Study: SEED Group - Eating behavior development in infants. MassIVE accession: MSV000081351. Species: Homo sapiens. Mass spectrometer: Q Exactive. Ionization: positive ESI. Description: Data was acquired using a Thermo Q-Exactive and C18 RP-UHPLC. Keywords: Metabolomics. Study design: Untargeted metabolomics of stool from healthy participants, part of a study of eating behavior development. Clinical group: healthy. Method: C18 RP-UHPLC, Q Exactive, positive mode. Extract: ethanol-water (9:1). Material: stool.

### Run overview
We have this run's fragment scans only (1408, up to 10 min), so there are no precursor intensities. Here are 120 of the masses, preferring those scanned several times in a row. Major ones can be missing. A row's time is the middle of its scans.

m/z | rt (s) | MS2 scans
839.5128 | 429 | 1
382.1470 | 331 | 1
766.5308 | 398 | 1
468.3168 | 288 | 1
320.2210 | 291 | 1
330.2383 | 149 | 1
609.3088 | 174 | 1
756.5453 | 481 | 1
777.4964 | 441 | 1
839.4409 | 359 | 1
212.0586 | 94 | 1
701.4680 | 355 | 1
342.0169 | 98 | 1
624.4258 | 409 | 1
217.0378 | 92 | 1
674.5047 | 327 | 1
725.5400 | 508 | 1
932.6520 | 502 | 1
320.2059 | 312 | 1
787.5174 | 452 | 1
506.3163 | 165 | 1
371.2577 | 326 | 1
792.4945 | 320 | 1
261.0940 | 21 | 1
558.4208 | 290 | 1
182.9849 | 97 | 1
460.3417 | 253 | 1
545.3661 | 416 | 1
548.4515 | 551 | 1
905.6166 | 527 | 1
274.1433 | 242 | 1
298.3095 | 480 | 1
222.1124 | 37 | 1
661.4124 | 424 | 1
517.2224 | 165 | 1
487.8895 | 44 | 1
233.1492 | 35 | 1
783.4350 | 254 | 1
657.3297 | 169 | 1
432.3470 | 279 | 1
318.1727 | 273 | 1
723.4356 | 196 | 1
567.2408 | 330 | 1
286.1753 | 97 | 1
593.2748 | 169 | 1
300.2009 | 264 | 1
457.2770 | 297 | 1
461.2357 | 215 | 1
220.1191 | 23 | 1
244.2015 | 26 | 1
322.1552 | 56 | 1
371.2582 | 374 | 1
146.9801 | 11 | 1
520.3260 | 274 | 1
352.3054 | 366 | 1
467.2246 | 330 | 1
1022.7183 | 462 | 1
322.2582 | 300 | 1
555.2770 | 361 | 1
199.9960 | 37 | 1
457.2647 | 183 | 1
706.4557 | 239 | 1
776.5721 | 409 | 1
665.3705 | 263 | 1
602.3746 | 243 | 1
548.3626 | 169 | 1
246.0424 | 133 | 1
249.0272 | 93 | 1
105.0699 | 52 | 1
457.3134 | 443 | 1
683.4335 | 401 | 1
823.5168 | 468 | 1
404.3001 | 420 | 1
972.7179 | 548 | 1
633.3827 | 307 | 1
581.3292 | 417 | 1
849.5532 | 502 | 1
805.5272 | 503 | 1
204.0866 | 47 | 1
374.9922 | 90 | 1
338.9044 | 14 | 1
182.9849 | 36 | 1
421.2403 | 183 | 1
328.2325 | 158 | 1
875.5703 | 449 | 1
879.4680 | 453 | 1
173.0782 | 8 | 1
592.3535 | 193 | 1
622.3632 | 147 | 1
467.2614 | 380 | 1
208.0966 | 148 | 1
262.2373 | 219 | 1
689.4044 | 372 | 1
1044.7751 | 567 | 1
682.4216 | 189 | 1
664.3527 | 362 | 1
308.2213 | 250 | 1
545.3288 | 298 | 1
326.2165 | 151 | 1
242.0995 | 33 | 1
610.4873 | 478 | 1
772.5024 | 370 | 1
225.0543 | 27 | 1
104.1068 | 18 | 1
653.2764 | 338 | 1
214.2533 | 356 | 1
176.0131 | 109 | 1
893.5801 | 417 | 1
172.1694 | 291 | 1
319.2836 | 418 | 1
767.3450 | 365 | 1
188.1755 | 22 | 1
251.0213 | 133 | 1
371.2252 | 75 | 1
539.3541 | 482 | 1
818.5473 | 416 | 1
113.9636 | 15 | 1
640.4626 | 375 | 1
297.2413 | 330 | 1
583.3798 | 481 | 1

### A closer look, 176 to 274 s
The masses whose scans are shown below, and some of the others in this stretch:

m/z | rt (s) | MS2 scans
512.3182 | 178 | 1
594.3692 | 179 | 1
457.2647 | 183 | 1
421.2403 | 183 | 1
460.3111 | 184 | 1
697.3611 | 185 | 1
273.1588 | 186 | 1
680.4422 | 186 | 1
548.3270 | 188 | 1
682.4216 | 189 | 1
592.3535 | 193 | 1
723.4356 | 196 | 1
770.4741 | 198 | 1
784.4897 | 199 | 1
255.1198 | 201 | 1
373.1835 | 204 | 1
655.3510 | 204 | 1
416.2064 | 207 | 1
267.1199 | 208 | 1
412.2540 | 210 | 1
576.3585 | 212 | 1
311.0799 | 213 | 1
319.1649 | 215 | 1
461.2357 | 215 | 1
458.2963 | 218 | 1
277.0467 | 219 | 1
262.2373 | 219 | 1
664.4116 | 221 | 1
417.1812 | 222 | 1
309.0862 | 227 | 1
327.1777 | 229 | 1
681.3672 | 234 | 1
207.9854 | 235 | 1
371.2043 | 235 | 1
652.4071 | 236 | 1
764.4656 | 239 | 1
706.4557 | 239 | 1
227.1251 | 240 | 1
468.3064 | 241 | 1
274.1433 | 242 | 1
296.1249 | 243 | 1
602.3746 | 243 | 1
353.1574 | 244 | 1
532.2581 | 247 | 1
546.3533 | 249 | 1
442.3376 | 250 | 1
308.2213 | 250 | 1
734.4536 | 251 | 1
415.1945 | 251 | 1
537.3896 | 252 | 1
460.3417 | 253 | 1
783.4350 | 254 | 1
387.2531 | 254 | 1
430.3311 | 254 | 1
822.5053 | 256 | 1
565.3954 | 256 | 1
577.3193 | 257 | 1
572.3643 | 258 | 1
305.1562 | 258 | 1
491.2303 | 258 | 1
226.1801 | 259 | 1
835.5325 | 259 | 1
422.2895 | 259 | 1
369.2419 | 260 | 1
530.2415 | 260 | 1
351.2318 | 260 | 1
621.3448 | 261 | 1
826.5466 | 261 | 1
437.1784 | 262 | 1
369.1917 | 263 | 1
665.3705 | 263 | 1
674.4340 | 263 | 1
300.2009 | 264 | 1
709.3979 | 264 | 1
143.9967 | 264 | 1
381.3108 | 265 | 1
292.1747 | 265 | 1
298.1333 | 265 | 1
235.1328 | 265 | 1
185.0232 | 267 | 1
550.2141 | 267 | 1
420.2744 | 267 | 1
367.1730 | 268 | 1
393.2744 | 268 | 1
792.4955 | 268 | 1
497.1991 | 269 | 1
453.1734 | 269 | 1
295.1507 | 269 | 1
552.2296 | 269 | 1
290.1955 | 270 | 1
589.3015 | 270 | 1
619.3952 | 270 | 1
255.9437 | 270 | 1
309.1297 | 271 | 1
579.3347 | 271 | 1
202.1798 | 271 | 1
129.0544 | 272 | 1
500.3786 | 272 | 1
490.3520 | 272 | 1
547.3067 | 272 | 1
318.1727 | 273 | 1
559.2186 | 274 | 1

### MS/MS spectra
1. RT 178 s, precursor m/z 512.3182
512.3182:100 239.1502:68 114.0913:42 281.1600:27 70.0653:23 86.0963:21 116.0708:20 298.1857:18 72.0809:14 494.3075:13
Likely formula C23H41N7O6 ([M+H]+, ion C23H42N7O6+). Class: Carboxylic acids and derivatives.
Assigned peaks:
- 70.0653 C4H8N+
- 72.0809 C4H10N+
- 86.0963 C5H12N+
- 114.0913 C6H12NO+
- 116.0708 C5H10NO2+
- 239.1502 C11H19N4O2+
- 281.1600 C13H21N4O3+
- 494.3075 C23H40N7O5+
- 512.3182 precursor

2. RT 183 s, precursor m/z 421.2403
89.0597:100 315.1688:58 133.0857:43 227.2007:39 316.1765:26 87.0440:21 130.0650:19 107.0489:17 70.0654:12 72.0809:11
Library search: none. No confident formula. Fragments with one fitting formula: 130.0650 C9H8N+, 107.0489 C7H7O+, 89.0597 C4H9O2+, 87.0440 C4H7O2+, 72.0809 C4H10N+, 70.0654 C4H8N+.

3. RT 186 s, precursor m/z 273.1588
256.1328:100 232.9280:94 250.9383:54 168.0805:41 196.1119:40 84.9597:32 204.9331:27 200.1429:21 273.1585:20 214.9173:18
Best ion formula, uncertain: C16H21N2O2+.

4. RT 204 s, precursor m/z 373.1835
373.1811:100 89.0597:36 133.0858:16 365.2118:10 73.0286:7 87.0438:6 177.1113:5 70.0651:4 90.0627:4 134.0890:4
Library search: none. No confident formula. Fragments with one fitting formula: 89.0597 C4H9O2+, 87.0438 C4H7O2+, 73.0286 C3H5O2+, 70.0651 C4H8N+.

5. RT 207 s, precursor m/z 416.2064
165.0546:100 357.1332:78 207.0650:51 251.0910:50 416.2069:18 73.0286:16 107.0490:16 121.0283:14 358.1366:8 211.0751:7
Best ion formula, uncertain: C23H30NO6+.
Assigned peaks:
- 73.0286 C3H5O2+
- 107.0490 C7H7O+
- 121.0283 C7H5O2+
- 165.0546 C9H9O3+
- 207.0650 C11H11O4+
- 211.0751 C14H11O2+
- 251.0910 C13H15O5+
- 357.1332 C20H21O6+
- 416.2069 precursor

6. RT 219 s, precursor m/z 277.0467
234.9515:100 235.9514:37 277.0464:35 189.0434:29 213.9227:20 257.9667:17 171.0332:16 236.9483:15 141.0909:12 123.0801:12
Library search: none. No confident formula. Fragments with one fitting formula: 141.0909 C8H13O2+.

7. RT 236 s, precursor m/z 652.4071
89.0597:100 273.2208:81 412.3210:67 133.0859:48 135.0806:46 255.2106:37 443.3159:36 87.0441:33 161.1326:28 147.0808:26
Best ion formula, uncertain: C35H58NO10+. The call may need more than this one scan.
Assigned peaks:
- 87.0441 C4H7O2+
- 135.0806 C9H11O+
- 147.0808 C10H11O+
- 161.1326 C12H17+
- 255.2106 C19H27+
- 273.2208 C19H29O+
- 412.3210 C27H42NO2+
- 443.3159 C28H43O4+

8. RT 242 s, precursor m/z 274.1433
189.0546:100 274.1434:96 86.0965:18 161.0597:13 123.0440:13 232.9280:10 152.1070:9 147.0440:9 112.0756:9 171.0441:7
[M+H]+ of C16H19NO3; best candidate, uncertain: O=C(C=CC=Cc1ccc(O)c(O)c1)N1CCCCC1.
Possible structures for C16H19NO3 [M+H]+ (probability):
- 66% O=C(C=CC=Cc1ccc(O)c(O)c1)N1CCCCC1
- 34% not listed
Assigned peaks:
- 86.0965 C5H12N+
- 112.0756 C6H10NO+
- 123.0440 C7H7O2+
- 147.0440 C9H7O2+
- 152.1070 C9H14NO+
- 161.0597 C10H9O2+
- 171.0441 C11H7O2+
- 189.0546 C11H9O3+
- 274.1434 precursor

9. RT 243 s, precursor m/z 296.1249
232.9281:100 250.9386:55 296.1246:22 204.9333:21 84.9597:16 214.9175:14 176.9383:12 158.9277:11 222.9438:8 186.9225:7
Appears at about the same time as scan 8, and together they fit one molecule, C16H19NO3, as [M+H]+ there and [M+Na]+ here. The ion is then C16H19NNaO3+.

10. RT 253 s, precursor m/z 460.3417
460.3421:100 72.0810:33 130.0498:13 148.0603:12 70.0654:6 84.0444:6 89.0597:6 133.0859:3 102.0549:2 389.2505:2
Best ion formula, uncertain: C28H46NO4+.
Assigned peaks:
- 70.0654 C4H8N+
- 72.0810 C4H10N+
- 84.0444 C4H6NO+
- 102.0549 C4H8NO2+
- 130.0498 C5H8NO3+
- 148.0603 C5H10NO4+
- 460.3421 precursor

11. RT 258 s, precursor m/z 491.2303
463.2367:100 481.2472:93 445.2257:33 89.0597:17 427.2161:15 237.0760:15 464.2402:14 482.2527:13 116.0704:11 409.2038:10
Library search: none. No confident formula. Mass differences fit CO to 463.2367, CH2O2 to 445.2257, CH2O2 + H2O to 427.2161. Fragments with one fitting formula: 116.0704 C5H10NO2+, 89.0597 C4H9O2+.

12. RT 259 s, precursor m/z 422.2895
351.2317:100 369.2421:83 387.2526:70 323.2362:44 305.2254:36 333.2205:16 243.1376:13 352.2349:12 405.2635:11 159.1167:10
Tentatively 3a-7,12-diketo-cholanic-acid, CC(CCC(=O)O)C1CCC2C3C(=O)CC4CC(O)CCC4(C)C3CC(=O)C12C or a related isomer (C24H36O5, [M+NH4]+). Class: Steroids and steroid derivatives.
Possible structures for C24H36O5 [M+NH4]+ (probability):
- 46% 3a-7,12-diketo-cholanic-acid, CC(CCC(=O)O)C1CCC2C3C(=O)CC4CC(O)CCC4(C)C3CC(=O)C12C
- 54% not listed
Assigned peaks:
- 159.1167 C12H15+
- 305.2254 C23H29+
- 323.2362 C23H31O+
- 333.2205 C24H29O+
- 351.2317 C24H31O2+
- 369.2421 C24H33O3+
- 387.2526 C24H35O4+
- 405.2635 C24H37O5+

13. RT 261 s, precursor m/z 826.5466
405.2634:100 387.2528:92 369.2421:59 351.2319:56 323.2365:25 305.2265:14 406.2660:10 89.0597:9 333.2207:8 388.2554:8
Elutes with scan 12, and the two masses fit one molecule, C24H36O5, as [M+NH4]+ there and [2M+NH4]+ here. Tentatively 3a-7,12-diketo-cholanic-acid, CC(CCC(=O)O)C1CCC2C3C(=O)CC4CC(O)CCC4(C)C3CC(=O)C12C or a related isomer (C24H36O5, [2M+NH4]+). Class: Steroids and steroid derivatives. This ion alone may not settle the call.
Assigned peaks:
- 305.2265 C23H29+
- 323.2365 C23H31O+
- 333.2207 C24H29O+
- 351.2319 C24H31O2+
- 369.2421 C24H33O3+
- 387.2528 C24H35O4+
- 405.2634 C24H37O5+

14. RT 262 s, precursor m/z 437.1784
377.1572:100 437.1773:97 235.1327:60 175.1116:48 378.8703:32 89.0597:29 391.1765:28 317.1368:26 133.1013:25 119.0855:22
Likely formula C20H30O9 ([M+Na]+, ion C20H30NaO9+). This scan alone may not settle the call.
Assigned peaks:
- 89.0597 C4H9O2+
- 119.0855 C9H11+
- 175.1116 C12H15O+
- 235.1327 C14H19O3+
- 377.1572 C18H26NaO7+
- 437.1773 precursor

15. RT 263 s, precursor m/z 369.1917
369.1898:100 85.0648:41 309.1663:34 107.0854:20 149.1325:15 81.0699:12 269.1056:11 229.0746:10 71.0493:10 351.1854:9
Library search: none. No confident formula. Fragments with one fitting formula: 149.1325 C11H17+, 107.0854 C8H11+, 85.0648 C5H9O+, 81.0699 C6H9+, 71.0493 C4H7O+.

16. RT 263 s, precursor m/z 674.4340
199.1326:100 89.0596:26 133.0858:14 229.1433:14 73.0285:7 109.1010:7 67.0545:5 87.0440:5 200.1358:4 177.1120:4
Likely formula C31H60O14 ([M+NH4]+, ion C31H64NO14+).
Assigned peaks:
- 67.0545 C5H7+
- 73.0285 C3H5O2+
- 87.0440 C4H7O2+
- 89.0596 C4H9O2+
- 109.1010 C8H13+
- 177.1120 C8H17O4+
- 199.1326 C11H19O3+
- 229.1433 C12H21O4+

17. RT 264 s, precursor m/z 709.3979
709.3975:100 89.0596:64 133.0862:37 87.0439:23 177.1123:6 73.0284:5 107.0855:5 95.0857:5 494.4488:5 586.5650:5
Likely formula C32H62O15 ([M+Na]+, ion C32H62NaO15+). This scan alone may not settle the call.
Possible structures for C32H62O15 [M+Na]+ (probability):
- 15% CCCCCCCC(=O)OCCOCCOCCOCCOCCOCCOCCOCCOCCOCCOCCOCC(=O)O
- 11% CCCCC(CC)C(=O)OCCOCCOCCOCCOCCOCCOCCOCCOCCOCCOCCOCC(=O)O
- 74% not listed
Assigned peaks:
- 73.0284 C3H5O2+
- 87.0439 C4H7O2+
- 89.0596 C4H9O2+
- 95.0857 C7H11+
- 107.0855 C8H11+
- 177.1123 C8H17O4+
- 709.3975 precursor

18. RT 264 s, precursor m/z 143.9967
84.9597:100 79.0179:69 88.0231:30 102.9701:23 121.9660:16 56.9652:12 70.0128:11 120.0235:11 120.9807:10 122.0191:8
Reads as inorganic or metal-containing ion. This scan alone may not settle the call.

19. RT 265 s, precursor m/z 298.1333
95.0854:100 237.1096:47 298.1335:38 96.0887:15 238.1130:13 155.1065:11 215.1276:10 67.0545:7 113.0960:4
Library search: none. No confident formula. Fragments with one fitting formula: 155.1065 C9H15O2+, 95.0854 C7H11+, 67.0545 C5H7+.

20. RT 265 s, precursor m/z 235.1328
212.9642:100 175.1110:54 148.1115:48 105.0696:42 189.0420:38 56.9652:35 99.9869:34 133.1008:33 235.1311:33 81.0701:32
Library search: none. No confident formula. Mass differences fit C2H4O2 to 175.1110. Fragments with one fitting formula: 105.0696 C8H9+, 81.0701 C6H9+.

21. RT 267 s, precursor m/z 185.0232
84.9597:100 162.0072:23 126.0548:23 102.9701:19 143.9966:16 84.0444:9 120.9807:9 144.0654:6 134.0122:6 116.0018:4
Reads as calcium adduct ion (CaC5H9N2O3+).

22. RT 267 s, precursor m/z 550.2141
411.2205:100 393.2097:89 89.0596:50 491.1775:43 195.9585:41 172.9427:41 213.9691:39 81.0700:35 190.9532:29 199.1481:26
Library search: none. No confident formula. Fragments with one fitting formula: 89.0596 C4H9O2+, 81.0700 C6H9+.

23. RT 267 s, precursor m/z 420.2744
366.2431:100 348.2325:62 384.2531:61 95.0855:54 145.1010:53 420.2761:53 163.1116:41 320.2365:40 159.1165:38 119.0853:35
Likely formula C24H37NO5 ([M+H]+, ion C24H38NO5+).
Assigned peaks:
- 95.0855 C7H11+
- 119.0853 C9H11+
- 145.1010 C11H13+
- 159.1165 C12H15+
- 163.1116 C11H15O+
- 320.2365 C23H30N+
- 348.2325 C24H30NO+
- 366.2431 C24H32NO2+
- 384.2531 C24H34NO3+
- 420.2761 precursor

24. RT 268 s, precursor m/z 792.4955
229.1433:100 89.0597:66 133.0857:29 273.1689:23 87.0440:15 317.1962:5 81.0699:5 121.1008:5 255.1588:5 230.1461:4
Likely formula C36H70O17 ([M+NH4]+, ion C36H74NO17+).
Assigned peaks:
- 81.0699 C6H9+
- 87.0440 C4H7O2+
- 89.0597 C4H9O2+
- 121.1008 C9H13+
- 229.1433 C12H21O4+
- 255.1588 C14H23O4+
- 273.1689 C14H25O5+
- 317.1962 C16H29O6+

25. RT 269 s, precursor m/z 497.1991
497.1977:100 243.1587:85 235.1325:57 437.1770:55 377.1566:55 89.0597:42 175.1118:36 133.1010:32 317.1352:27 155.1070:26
Best ion formula, uncertain: C22H34NaO11+.
Assigned peaks:
- 89.0597 C4H9O2+
- 155.1070 C9H15O2+
- 175.1118 C12H15O+
- 235.1325 C14H19O3+
- 243.1587 C13H23O4+
- 317.1352 C16H22NaO5+
- 377.1566 C18H26NaO7+
- 437.1770 C20H30NaO9+
- 497.1977 precursor

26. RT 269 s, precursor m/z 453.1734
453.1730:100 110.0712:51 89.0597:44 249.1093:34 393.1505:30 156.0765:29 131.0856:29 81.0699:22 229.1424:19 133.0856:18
Likely formula C20H30O10 ([M+Na]+, ion C20H30NaO10+).
Possible structures for C20H30O10 [M+Na]+ (probability):
- 24% CC(=O)OC(C)CC(CC(CC1CC(OC(C)=O)CC(=O)O1)OC(C)=O)OC(C)=O
- 5% CC(=O)OC1C2CC(C)(O)C(C)(O)CC2C(OC(C)=O)C(OC(C)=O)C1OC(C)=O
- 71% not listed
Assigned peaks:
- 81.0699 C6H9+
- 89.0597 C4H9O2+
- 131.0856 C10H11+
- 229.1424 C12H21O4+
- 249.1093 C12H18NaO4+
- 393.1505 C18H26NaO8+
- 453.1730 precursor

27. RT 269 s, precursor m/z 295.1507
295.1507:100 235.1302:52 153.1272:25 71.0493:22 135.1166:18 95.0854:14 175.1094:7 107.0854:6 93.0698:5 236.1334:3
Best ion formula, uncertain: C14H24NaO5+. This ion alone may not settle the call.
Assigned peaks:
- 71.0493 C4H7O+
- 93.0698 C7H9+
- 95.0854 C7H11+
- 107.0854 C8H11+
- 135.1166 C10H15+
- 153.1272 C10H17O+
- 175.1094 C10H16NaO+
- 235.1302 C12H20NaO3+
- 295.1507 precursor

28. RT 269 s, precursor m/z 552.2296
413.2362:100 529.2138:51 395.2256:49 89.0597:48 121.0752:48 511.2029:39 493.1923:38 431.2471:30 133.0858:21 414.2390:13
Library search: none. No confident formula. Fragments with one fitting formula: 121.0752 C7H9N2+, 89.0597 C4H9O2+.

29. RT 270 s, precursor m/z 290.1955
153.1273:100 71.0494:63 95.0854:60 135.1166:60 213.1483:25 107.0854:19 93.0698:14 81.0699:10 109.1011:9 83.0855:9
Likely formula C14H24O5 ([M+NH4]+, ion C14H28NO5+).
Assigned peaks:
- 71.0494 C4H7O+
- 81.0699 C6H9+
- 83.0855 C6H11+
- 93.0698 C7H9+
- 95.0854 C7H11+
- 107.0854 C8H11+
- 109.1011 C8H13+
- 135.1166 C10H15+
- 153.1273 C10H17O+
- 213.1483 C12H21O3+

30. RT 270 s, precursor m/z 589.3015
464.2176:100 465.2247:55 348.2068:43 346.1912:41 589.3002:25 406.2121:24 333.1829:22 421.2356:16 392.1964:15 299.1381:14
Likely formula C33H40N4O6 ([M+H]+, ion C33H41N4O6+). Class: Tetrapyrroles and derivatives.
Possible structures for C33H40N4O6 [M+H]+ (probability):
- 10% CC=C1C(=CC2=NC(=Cc3[nH]c(CC4NC(=O)C(CC)=C4C)c(C)c3CCC(=O)O)C(CCC(=O)O)=C2C)NC(=O)C1C (in silico)
- 90% not listed
Assigned peaks:
- 299.1381 C17H19N2O3+
- 333.1829 C21H23N3O+•
- 346.1912 C22H24N3O+
- 348.2068 C22H26N3O+
- 392.1964 C23H26N3O3+
- 406.2121 C24H28N3O3+
- 464.2176 C26H30N3O5+
- 589.3002 precursor

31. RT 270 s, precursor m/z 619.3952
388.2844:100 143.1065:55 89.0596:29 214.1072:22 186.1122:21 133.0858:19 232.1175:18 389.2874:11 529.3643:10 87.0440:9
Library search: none. Ranked ion formulas (unconfirmed): C34H55N2O8+, score 0.42. Fragments with one fitting formula: 143.1065 C8H15O2+, 89.0596 C4H9O2+, 87.0440 C4H7O2+.

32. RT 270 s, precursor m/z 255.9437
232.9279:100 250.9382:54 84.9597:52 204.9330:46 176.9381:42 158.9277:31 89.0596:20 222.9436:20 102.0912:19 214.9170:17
Reads as inorganic or metal-containing ion.

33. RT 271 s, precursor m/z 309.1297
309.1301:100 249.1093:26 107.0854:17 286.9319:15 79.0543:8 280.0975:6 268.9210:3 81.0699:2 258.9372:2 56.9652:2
Best ion formula, uncertain: C14H22NaO6+.
Assigned peaks:
- 79.0543 C6H7+
- 81.0699 C6H9+
- 107.0854 C8H11+
- 249.1093 C12H18NaO4+
- 309.1301 precursor

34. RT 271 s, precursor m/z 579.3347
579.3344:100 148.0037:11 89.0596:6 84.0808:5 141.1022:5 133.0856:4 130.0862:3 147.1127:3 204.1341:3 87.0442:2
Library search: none. No confident formula. Fragments with one fitting formula: 147.1127 C6H15N2O2+, 141.1022 C7H13N2O+, 130.0862 C6H12NO2+, 89.0596 C4H9O2+, 87.0442 C4H7O2+, 84.0808 C5H10N+.

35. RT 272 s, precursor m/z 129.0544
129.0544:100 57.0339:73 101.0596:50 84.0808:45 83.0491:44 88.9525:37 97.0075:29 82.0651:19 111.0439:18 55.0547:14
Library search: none. No confident formula. Mass differences fit H2O to 111.0439, CO to 101.0596, CH2O2 to 83.0491, C2H2O3 to 55.0547. Fragments with one fitting formula: 111.0439 C6H7O2+, 101.0596 C5H9O2+, 83.0491 C5H7O+, 57.0339 C3H5O+, 55.0547 C4H7+.

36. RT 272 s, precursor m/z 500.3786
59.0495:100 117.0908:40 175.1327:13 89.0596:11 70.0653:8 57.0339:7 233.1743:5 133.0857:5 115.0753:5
Likely PPG (8), CC(O)COC(C)COC(C)COC(C)COC(C)COC(C)COC(C)COC(C)CO (C24H50O9, [M+NH4]+). Class: Organooxygen compounds.
Possible structures for C24H50O9 [M+NH4]+ (probability):
- 71% PPG (8), CC(O)COC(C)COC(C)COC(C)COC(C)COC(C)COC(C)COC(C)CO
- 6% CC(O)COC(C)COC(C)COC(C)COCC(C)OCC(C)OCC(C)OCC(C)O
- 23% not listed
Assigned peaks:
- 57.0339 C3H5O+
- 59.0495 C3H7O+
- 89.0596 C4H9O2+ (*COC(C)CO)
- 115.0753 C6H11O2+
- 117.0908 C6H13O2+
- 175.1327 C9H19O3+
- 233.1743 C12H25O4+

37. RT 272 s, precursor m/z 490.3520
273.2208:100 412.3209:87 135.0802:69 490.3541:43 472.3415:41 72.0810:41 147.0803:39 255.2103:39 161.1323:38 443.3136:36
Likely formula C29H47NO5 ([M+H]+, ion C29H48NO5+). Class: Steroids and steroid derivatives.
Assigned peaks:
- 72.0810 C4H10N+
- 135.0802 C9H11O+
- 147.0803 C10H11O+
- 161.1323 C12H17+
- 255.2103 C19H27+
- 273.2208 C19H29O+
- 412.3209 C27H42NO2+
- 443.3136 C28H43O4+
- 472.3415 C29H46NO4+
- 490.3541 precursor

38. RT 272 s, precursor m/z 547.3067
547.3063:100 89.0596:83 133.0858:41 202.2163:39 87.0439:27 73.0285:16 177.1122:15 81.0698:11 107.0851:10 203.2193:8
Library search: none. No confident formula. Fragments with one fitting formula: 107.0851 C8H11+, 89.0596 C4H9O2+, 87.0439 C4H7O2+, 81.0698 C6H9+, 73.0285 C3H5O2+.

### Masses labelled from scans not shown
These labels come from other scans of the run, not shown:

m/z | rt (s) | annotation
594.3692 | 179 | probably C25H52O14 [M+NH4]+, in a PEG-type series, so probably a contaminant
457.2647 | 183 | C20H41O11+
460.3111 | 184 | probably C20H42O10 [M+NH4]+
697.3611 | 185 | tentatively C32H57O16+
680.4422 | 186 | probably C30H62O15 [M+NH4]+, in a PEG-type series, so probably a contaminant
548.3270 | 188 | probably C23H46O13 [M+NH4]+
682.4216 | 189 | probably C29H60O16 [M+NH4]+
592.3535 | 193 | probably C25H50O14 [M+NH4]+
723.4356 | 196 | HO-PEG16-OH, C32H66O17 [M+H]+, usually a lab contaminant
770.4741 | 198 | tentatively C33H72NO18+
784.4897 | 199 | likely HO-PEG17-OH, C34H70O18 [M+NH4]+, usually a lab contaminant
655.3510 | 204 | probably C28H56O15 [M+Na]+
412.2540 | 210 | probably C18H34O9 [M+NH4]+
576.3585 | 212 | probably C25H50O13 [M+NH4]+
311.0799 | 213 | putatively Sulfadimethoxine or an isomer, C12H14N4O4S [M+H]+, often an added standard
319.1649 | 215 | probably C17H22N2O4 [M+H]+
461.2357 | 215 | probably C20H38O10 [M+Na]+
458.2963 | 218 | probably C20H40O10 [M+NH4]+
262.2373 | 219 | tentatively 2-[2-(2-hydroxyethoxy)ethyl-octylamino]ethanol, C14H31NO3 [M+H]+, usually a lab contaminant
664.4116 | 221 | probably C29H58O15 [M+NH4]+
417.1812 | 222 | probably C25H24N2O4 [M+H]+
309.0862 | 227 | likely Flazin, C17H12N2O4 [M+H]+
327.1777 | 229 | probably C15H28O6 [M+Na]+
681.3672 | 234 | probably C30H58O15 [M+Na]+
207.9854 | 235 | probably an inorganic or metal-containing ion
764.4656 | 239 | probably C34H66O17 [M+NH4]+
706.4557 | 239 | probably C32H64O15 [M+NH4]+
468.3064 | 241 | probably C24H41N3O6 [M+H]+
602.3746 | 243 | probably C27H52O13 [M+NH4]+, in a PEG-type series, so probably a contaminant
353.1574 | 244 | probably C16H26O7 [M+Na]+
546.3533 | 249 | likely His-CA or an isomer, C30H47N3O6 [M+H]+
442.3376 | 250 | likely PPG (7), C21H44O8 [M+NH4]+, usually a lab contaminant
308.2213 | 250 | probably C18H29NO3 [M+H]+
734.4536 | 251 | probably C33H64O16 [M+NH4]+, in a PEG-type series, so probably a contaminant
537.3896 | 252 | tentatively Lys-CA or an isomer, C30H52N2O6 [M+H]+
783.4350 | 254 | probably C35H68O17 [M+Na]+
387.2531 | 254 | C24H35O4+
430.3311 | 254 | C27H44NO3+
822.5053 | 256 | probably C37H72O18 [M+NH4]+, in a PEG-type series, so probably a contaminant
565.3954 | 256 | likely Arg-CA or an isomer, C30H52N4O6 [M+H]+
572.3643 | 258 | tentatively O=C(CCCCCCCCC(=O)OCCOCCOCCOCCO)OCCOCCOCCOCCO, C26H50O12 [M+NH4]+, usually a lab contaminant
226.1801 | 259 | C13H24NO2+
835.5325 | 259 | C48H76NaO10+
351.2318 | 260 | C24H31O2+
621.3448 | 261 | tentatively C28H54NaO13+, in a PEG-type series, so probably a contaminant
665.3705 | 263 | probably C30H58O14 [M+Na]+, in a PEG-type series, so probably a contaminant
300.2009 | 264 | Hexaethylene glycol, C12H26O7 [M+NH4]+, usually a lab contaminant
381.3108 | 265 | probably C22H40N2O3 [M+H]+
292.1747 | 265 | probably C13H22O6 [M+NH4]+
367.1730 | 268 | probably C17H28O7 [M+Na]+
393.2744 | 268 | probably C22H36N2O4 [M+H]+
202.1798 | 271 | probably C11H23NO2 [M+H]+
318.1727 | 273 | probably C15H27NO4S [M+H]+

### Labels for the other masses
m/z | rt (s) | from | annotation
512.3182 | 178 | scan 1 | probably C23H41N7O6 [M+H]+
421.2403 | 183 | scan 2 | unassigned
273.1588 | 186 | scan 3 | tentatively C16H21N2O2+
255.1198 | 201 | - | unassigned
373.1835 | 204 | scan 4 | unassigned
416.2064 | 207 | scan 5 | tentatively C23H30NO6+
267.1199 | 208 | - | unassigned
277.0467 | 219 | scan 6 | unassigned
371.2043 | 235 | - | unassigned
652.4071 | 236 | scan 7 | tentatively C35H58NO10+
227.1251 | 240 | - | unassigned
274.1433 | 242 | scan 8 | tentatively O=C(C=CC=Cc1ccc(O)c(O)c1)N1CCCCC1, C16H19NO3 [M+H]+
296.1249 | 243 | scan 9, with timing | probably [M+Na]+ of the molecule that gives 274.1433 (tentatively O=C(C=CC=Cc1ccc(O)c(O)c1)N1CCCCC1)
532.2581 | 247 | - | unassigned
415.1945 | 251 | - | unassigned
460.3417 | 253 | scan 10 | tentatively C28H46NO4+
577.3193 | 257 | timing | probably [M+Na]+ of the molecule that gives 572.3643 (tentatively O=C(CCCCCCCCC(=O)OCCOCCOCCOCCO)OCCOCCOCCOCCO), usually a lab contaminant
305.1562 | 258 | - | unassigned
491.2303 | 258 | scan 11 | unassigned
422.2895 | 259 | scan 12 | tentatively 3a-7,12-diketo-cholanic-acid or an isomer, C24H36O5 [M+NH4]+
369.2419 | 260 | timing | probably [M+H-2H2O]+ of the molecule that gives 422.2895 (tentatively 3a-7,12-diketo-cholanic-acid or an isomer)
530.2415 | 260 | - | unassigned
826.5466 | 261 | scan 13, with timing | probably [2M+NH4]+ of the molecule that gives 422.2895 (tentatively 3a-7,12-diketo-cholanic-acid or an isomer)
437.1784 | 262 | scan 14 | probably C20H30O9 [M+Na]+
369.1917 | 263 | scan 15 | unassigned
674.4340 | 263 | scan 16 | probably C31H60O14 [M+NH4]+
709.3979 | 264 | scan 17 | probably C32H62O15 [M+Na]+, in a PEG-type series, so probably a contaminant
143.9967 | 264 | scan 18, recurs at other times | probably an inorganic or metal-containing ion (perhaps background, or a peak's tail)
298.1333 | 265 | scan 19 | unassigned
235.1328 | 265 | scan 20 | unassigned
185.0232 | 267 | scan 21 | probably a calcium adduct ion
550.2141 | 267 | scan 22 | unassigned
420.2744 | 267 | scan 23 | probably C24H37NO5 [M+H]+
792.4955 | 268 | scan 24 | probably C36H70O17 [M+NH4]+
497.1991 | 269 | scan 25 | tentatively C22H34NaO11+
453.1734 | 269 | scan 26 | probably C20H30O10 [M+Na]+
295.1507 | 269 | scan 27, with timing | probably [M+Na]+ of the molecule that gives 290.1955 (C14H24O5)
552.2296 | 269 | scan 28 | unassigned
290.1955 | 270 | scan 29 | probably C14H24O5 [M+NH4]+
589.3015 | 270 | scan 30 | probably C33H40N4O6 [M+H]+
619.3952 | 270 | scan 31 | unassigned
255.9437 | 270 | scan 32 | probably an inorganic or metal-containing ion
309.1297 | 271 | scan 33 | tentatively C14H22NaO6+
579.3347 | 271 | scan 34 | unassigned
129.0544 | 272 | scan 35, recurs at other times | unassigned (perhaps background, or a peak's tail)
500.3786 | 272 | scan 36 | likely PPG (8), C24H50O9 [M+NH4]+, usually a lab contaminant
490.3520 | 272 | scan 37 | probably C29H47NO5 [M+H]+
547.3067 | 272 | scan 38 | unassigned
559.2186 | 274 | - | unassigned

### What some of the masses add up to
- At 242 s, 2 masses probably come from one molecule, tentatively O=C(C=CC=Cc1ccc(O)c(O)c1)N1CCCCC1 (C16H19NO3): 274.1433 [M+H]+ and 296.1249 [M+Na]+.
- At 258 s, 2 masses probably come from one molecule, tentatively O=C(CCCCCCCCC(=O)OCCOCCOCCOCCO)OCCOCCOCCOCCO (C26H50O12), usually a lab contaminant: 572.3643 [M+NH4]+ and 577.3193 [M+Na]+.
- At 259 s, 3 masses probably come from one molecule, tentatively 3a-7,12-diketo-cholanic-acid or an isomer (C24H36O5): 422.2895 [M+NH4]+, 369.2419 [M+H-2H2O]+ and 826.5466 [2M+NH4]+.
- At 270 s, 2 masses probably come from one molecule, C14H24O5: 290.1955 [M+NH4]+ and 295.1507 [M+Na]+.